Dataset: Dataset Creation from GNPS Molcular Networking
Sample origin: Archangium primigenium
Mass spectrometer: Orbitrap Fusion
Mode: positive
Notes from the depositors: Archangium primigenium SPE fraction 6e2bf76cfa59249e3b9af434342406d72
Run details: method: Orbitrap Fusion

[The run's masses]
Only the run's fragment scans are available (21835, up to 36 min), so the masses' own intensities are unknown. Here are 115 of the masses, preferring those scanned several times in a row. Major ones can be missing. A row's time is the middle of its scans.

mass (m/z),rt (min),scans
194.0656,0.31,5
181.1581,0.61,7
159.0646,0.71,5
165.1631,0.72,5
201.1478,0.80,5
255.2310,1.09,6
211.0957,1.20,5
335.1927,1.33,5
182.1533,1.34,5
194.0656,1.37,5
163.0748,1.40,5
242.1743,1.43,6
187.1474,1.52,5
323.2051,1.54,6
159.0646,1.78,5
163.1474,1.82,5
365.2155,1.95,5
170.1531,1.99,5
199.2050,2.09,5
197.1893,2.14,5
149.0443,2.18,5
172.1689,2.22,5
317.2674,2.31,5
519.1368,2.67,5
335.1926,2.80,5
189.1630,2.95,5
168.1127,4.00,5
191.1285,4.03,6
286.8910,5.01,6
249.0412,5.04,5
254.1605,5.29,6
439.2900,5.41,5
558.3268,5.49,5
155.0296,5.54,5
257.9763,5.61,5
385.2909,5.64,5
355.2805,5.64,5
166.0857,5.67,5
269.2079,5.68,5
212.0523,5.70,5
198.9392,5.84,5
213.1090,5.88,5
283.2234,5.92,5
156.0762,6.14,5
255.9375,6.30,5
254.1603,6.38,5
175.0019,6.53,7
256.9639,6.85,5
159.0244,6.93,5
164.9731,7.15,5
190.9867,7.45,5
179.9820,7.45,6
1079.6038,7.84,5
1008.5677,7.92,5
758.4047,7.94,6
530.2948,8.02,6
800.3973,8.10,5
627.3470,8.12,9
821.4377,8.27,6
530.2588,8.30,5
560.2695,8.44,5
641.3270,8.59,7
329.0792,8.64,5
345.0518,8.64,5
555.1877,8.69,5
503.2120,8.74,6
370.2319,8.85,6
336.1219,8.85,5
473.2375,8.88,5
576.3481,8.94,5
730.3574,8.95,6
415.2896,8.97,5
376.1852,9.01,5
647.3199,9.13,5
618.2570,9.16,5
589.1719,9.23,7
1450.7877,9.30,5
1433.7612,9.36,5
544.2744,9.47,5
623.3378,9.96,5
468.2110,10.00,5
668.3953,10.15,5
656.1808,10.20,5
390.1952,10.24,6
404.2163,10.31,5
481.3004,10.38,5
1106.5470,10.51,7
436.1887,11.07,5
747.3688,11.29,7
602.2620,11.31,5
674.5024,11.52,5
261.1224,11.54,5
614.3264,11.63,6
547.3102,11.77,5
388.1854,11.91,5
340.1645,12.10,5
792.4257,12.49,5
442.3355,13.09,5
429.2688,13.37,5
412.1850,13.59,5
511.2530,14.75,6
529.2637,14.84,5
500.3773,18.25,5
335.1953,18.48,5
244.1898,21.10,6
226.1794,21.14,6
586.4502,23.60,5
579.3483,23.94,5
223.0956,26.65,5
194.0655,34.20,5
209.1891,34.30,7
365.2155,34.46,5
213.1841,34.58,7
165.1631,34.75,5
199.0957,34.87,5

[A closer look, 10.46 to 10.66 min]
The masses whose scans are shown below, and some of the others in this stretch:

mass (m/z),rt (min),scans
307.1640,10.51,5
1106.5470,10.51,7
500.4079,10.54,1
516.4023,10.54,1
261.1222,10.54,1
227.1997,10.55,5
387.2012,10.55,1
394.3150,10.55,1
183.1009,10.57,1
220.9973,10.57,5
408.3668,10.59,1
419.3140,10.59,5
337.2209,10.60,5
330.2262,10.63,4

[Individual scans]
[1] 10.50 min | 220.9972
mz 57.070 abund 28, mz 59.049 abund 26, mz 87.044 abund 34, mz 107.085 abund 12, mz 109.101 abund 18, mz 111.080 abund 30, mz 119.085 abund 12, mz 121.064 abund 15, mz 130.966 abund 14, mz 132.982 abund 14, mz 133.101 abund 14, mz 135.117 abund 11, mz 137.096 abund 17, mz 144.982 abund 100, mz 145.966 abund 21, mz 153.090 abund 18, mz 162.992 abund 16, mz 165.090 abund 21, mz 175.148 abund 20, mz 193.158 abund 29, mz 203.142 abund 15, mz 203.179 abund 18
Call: Neutral losses: C2H5NO2 to 145.966.

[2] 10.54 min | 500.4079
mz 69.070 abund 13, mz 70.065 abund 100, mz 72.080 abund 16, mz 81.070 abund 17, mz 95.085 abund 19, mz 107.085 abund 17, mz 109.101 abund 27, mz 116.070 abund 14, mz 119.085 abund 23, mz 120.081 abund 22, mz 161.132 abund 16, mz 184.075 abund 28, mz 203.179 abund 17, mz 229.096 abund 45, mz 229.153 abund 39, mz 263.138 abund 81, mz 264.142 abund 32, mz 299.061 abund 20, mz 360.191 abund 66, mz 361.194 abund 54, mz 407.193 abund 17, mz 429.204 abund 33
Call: Ion formula probably C32H54NO3+. Much of the strong signal is not assigned to this ion.

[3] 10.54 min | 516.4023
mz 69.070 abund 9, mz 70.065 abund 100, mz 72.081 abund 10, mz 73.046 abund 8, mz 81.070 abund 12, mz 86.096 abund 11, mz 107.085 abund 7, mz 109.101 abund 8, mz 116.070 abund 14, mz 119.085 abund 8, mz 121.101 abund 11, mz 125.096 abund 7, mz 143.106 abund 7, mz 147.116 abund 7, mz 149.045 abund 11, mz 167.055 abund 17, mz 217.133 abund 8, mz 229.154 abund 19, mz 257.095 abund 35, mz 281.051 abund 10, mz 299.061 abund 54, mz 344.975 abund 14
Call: Ion formula probably C32H54NO4+.

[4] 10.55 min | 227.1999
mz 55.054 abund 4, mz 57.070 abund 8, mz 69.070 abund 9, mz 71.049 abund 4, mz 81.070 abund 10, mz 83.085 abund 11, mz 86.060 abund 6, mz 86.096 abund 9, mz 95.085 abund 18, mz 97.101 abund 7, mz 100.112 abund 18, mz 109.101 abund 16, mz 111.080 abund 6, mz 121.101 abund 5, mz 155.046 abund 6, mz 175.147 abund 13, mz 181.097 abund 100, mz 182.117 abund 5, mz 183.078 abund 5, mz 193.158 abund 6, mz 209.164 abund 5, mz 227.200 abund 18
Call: Ion C14H27O2+, likely [M+H]+ of C14H26O2; structure open. Much of the strong signal is not assigned to this ion.

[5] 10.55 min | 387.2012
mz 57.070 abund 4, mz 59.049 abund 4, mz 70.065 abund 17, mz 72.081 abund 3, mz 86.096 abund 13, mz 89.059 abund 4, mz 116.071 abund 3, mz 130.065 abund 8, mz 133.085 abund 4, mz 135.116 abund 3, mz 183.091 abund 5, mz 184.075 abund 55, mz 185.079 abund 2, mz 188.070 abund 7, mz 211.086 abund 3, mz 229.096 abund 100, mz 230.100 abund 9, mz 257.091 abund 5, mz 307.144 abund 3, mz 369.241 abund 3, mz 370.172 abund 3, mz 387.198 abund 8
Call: Best formula C20H26N4O4 as [M+H]+; not identified further.
Assigned peaks: m/z 57.070 C4H9+; m/z 70.065 C4H8N+; m/z 86.096 C5H12N+; m/z 130.065 C9H8N+; m/z 183.091 C12H11N2+; m/z 184.075 C12H10NO+; m/z 188.070 C11H10NO2+ (loss of C9H17N3O2); m/z 229.096 C13H13N2O2+ (loss of C7H14N2O2); m/z 257.091 C14H13N2O3+ (loss of C6H14N2O); m/z 387.198 C20H27N4O4+ (precursor)

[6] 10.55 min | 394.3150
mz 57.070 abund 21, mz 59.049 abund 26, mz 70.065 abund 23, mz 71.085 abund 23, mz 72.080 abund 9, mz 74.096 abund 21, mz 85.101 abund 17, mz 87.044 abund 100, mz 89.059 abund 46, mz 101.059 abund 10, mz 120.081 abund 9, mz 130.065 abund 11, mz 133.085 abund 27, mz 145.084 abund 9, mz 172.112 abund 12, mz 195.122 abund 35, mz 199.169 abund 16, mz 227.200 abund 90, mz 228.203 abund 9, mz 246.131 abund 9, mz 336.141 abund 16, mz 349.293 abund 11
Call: Ion formula probably C20H44NO6+.
Assigned peaks: m/z 57.070 C4H9+; m/z 59.049 C3H7O+; m/z 71.085 C5H11+; m/z 85.101 C6H13+; m/z 87.044 C4H7O2+; m/z 89.059 C4H9O2+; m/z 101.059 C5H9O2+; m/z 133.085 C6H13O3+; m/z 172.112 C12H14N+; m/z 195.122 C8H19O5+ (loss of C12H25NO); m/z 199.169 C12H23O2+; m/z 349.293 C19H41O5+ (loss of CH3NO)

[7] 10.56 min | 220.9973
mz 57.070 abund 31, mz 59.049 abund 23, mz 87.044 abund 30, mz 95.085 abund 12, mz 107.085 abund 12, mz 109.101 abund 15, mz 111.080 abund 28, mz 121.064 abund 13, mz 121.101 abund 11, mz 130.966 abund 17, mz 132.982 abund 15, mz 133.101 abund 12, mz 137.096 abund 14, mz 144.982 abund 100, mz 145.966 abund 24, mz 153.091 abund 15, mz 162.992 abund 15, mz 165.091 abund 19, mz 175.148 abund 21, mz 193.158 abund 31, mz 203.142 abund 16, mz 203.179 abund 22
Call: Neutral losses: C2H5NO2 to 145.966.

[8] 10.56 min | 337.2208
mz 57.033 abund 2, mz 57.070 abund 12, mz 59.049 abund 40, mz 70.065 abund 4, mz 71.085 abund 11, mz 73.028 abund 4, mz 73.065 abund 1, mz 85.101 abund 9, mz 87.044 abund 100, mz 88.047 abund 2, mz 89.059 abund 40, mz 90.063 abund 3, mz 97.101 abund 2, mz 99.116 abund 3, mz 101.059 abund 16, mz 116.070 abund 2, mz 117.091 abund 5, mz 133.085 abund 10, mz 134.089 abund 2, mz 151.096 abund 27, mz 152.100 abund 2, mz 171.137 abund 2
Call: Ion C16H33O7+, likely [M+H]+ of C16H32O7; structure open.
Assigned peaks: m/z 57.070 C4H9+; m/z 59.049 C3H7O+; m/z 71.085 C5H11+; m/z 73.028 C3H5O2+; m/z 85.101 C6H13+; m/z 87.044 C4H7O2+; m/z 89.059 C4H9O2+; m/z 101.059 C5H9O2+; m/z 117.091 C6H13O2+; m/z 133.085 C6H13O3+; m/z 151.096 C6H15O4+ (loss of C10H18O3)

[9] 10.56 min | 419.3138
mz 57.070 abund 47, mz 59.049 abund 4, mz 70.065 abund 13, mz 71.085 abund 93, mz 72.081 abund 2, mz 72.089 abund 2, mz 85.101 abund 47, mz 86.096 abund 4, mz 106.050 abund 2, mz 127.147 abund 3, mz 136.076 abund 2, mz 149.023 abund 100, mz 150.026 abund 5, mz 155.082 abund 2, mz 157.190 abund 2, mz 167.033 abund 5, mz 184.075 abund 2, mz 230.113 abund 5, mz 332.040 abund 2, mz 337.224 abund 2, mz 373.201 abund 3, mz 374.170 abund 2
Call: Small ions: 85.101 C6H13+, 71.085 C5H11+, 70.065 C4H8N+, 57.070 C4H9+.

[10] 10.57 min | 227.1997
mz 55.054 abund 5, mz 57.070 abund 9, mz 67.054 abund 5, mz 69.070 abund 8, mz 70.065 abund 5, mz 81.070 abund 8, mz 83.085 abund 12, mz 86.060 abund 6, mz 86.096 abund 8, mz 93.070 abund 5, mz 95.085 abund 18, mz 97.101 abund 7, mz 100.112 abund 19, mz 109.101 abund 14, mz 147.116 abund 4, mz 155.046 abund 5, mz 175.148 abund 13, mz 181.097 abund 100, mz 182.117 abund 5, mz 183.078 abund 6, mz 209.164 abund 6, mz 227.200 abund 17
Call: Ion C14H27O2+, likely [M+H]+ of C14H26O2; structure open. Much of the strong signal is not assigned to this ion.

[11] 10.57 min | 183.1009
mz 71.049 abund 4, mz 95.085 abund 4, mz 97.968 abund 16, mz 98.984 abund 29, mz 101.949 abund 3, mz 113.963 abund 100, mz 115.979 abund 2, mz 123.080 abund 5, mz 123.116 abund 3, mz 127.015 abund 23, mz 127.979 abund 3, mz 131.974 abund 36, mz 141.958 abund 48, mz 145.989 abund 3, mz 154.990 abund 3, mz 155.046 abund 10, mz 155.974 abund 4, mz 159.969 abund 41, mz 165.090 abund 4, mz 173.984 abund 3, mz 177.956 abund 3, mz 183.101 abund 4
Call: Ion formula probably C10H15O3+. The call may need more than this one scan. Much of the strong signal is not assigned to this ion.

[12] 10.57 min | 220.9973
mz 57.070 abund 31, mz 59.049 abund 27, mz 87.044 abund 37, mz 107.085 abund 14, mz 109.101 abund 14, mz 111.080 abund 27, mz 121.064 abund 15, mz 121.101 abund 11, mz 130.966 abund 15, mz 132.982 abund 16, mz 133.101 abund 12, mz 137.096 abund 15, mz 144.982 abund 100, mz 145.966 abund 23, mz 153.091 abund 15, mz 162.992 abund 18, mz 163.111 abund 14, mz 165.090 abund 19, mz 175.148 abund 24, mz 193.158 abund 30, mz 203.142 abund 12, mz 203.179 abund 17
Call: Neutral losses: C2H5NO2 to 145.966.

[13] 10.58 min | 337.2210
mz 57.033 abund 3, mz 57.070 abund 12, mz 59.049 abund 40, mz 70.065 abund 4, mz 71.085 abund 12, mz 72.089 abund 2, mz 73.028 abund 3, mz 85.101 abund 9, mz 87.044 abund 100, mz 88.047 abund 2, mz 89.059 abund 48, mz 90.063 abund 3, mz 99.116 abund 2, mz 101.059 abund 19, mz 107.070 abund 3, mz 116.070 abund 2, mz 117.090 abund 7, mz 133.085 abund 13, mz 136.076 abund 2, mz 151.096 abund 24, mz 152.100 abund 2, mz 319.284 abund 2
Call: Ion C16H33O7+, likely [M+H]+ of C16H32O7; structure open.
Assigned peaks: m/z 57.070 C4H9+; m/z 59.049 C3H7O+; m/z 71.085 C5H11+; m/z 85.101 C6H13+; m/z 87.044 C4H7O2+; m/z 89.059 C4H9O2+; m/z 101.059 C5H9O2+; m/z 117.090 C6H13O2+; m/z 133.085 C6H13O3+; m/z 151.096 C6H15O4+ (loss of C10H18O3)

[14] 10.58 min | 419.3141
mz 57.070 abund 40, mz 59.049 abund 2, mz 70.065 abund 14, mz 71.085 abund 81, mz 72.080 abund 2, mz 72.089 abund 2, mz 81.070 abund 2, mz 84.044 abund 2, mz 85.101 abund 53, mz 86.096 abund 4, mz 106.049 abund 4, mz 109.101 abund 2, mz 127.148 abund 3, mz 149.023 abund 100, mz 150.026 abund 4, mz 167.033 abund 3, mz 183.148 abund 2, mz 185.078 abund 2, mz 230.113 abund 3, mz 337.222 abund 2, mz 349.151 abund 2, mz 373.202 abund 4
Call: Small ions: 85.101 C6H13+, 71.085 C5H11+, 70.065 C4H8N+, 57.070 C4H9+.

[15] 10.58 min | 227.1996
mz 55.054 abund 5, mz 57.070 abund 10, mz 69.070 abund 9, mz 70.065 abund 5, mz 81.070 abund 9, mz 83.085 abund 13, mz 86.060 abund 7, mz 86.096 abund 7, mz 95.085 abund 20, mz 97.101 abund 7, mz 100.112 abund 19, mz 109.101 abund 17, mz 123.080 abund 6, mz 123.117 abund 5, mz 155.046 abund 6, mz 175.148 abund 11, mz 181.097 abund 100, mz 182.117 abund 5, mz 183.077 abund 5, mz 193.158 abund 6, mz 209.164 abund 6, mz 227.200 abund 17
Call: Ion C14H27O2+, likely [M+H]+ of C14H26O2; structure open. Much of the strong signal is not assigned to this ion.

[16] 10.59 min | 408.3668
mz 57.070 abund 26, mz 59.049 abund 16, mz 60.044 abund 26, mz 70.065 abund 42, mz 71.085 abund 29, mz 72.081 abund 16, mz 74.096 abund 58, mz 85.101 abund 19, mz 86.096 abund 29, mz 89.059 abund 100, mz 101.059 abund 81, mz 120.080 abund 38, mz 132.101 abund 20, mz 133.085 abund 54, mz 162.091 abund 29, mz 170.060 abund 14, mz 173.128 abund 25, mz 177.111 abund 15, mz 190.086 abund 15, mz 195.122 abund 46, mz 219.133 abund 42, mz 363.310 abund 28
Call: Ion formula probably C22H50NO5+.
Assigned peaks: m/z 57.070 C4H9+; m/z 59.049 C3H7O+; m/z 71.085 C5H11+; m/z 85.101 C6H13+; m/z 101.059 C5H9O2+; m/z 195.122 C8H19O5+; m/z 363.310 C20H43O5+ (loss of C2H7N)

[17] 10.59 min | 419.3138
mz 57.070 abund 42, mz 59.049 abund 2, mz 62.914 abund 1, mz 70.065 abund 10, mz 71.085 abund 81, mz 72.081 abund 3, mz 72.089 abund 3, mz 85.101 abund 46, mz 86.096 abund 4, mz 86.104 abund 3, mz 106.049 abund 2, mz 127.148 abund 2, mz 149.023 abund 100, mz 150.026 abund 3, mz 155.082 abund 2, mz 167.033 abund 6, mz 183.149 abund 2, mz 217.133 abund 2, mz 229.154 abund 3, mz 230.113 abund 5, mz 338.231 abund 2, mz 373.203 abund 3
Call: Formula candidates: C26H43O4+, score 0.63. The first would be C26H42O4 as [M+H]+. Under C26H43O4+: peaks explained: 167.033 C8H7O4+, 149.023 C8H5O3+, 85.101 C6H13+, 71.085 C5H11+, 57.070 C4H9+. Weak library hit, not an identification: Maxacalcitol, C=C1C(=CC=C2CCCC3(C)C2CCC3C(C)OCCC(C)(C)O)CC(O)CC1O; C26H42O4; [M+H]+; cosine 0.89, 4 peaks. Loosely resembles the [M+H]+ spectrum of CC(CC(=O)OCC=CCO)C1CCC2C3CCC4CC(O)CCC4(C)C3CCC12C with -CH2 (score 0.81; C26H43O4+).

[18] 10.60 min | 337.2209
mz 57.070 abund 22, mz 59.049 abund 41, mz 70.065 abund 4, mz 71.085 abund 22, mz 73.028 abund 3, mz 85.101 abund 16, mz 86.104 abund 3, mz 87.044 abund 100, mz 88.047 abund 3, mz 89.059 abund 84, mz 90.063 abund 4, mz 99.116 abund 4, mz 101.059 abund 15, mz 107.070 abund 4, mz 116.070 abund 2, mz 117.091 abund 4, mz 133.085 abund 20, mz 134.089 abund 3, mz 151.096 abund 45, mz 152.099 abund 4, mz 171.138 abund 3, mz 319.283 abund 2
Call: Ion C16H33O7+, likely [M+H]+ of C16H32O7; structure open.
Assigned peaks: m/z 57.070 C4H9+; m/z 59.049 C3H7O+; m/z 71.085 C5H11+; m/z 85.101 C6H13+; m/z 87.044 C4H7O2+; m/z 89.059 C4H9O2+; m/z 101.059 C5H9O2+; m/z 117.091 C6H13O2+; m/z 133.085 C6H13O3+; m/z 151.096 C6H15O4+ (loss of C10H18O3)

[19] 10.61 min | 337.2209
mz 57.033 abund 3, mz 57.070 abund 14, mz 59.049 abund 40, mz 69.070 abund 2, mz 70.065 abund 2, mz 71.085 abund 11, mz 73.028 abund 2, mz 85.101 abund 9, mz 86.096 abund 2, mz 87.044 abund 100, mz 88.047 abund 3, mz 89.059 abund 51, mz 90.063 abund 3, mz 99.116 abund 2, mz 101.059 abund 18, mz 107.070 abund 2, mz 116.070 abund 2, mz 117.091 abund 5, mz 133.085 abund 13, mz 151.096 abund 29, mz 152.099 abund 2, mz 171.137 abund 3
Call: Ion C16H33O7+, likely [M+H]+ of C16H32O7; structure open.
Assigned peaks: m/z 57.070 C4H9+; m/z 59.049 C3H7O+; m/z 71.085 C5H11+; m/z 85.101 C6H13+; m/z 87.044 C4H7O2+; m/z 89.059 C4H9O2+; m/z 101.059 C5H9O2+; m/z 117.091 C6H13O2+; m/z 133.085 C6H13O3+; m/z 151.096 C6H15O4+ (loss of C10H18O3)

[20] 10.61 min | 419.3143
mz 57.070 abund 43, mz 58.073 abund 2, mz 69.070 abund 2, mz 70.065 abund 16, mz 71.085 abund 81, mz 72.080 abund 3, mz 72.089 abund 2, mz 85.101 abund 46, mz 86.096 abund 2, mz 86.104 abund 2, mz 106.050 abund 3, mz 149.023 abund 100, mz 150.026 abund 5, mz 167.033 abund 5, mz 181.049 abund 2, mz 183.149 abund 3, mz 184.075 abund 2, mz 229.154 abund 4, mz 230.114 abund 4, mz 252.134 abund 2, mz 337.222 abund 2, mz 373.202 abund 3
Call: Small ions: 85.101 C6H13+, 71.085 C5H11+, 70.065 C4H8N+, 57.070 C4H9+. Possible markers: 70.065 (proline immonium).

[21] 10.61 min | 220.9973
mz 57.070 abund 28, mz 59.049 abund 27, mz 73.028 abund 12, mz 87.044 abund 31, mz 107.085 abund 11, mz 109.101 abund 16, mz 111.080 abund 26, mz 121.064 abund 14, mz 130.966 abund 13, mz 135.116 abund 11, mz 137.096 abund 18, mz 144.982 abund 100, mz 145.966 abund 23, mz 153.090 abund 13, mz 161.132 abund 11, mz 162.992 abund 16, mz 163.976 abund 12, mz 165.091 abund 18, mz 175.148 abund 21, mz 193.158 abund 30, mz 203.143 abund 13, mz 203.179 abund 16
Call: Neutral losses: C2H5NO2 to 145.966. Small ions: 73.028 C3H5O2+.

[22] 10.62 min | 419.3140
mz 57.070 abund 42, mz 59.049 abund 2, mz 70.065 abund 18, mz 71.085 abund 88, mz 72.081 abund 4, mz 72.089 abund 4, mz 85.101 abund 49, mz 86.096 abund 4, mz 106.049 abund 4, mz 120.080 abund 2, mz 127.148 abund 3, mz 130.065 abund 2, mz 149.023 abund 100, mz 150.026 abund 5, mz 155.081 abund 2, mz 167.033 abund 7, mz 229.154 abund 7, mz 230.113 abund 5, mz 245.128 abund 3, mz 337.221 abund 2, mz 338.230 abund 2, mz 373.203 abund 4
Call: Small ions: 85.101 C6H13+, 71.085 C5H11+, 70.065 C4H8N+, 57.070 C4H9+. Possible markers: 70.065 (proline immonium).

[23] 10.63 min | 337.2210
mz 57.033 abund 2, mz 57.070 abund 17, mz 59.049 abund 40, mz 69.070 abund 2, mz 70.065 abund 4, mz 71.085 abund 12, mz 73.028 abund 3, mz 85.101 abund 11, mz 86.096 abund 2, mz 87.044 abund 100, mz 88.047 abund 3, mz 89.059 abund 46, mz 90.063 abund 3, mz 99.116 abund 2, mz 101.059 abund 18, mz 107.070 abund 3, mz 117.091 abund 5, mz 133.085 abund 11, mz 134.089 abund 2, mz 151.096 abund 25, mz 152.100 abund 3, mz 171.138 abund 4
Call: Ion C16H33O7+, likely [M+H]+ of C16H32O7; structure open.
Assigned peaks: m/z 57.070 C4H9+; m/z 59.049 C3H7O+; m/z 71.085 C5H11+; m/z 85.101 C6H13+; m/z 87.044 C4H7O2+; m/z 89.059 C4H9O2+; m/z 101.059 C5H9O2+; m/z 117.091 C6H13O2+; m/z 133.085 C6H13O3+; m/z 151.096 C6H15O4+ (loss of C10H18O3)

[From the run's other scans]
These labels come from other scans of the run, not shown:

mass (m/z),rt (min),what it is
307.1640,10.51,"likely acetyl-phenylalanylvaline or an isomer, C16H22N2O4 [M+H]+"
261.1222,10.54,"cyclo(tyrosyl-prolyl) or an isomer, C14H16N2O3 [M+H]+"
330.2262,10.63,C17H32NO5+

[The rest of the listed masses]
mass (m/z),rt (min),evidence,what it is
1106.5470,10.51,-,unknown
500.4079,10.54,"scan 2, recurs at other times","tentatively C32H54NO3+ (the spectrum may be mixed) (perhaps background, or a peak's tail)"
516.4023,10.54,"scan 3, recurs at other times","tentatively C32H54NO4+ (perhaps background, or a peak's tail)"
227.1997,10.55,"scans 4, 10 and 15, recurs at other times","probably C14H26O2 [M+H]+ (the spectrum may be mixed) (perhaps background, or a peak's tail)"
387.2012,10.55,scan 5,probably C20H26N4O4 [M+H]+
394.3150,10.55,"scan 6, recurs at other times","tentatively C20H44NO6+ (perhaps background, or a peak's tail)"
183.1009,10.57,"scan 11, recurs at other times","tentatively C10H15O3+ (the spectrum may be mixed) (perhaps background, or a peak's tail)"
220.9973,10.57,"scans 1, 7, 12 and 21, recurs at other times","unknown (perhaps background, or a peak's tail)"
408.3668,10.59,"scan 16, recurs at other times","tentatively C22H50NO5+ (perhaps background, or a peak's tail)"
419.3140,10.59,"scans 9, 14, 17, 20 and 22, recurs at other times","unknown (perhaps background, or a peak's tail)"
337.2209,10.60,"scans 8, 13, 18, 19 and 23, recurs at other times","probably C16H32O7 [M+H]+ (perhaps background, or a peak's tail)"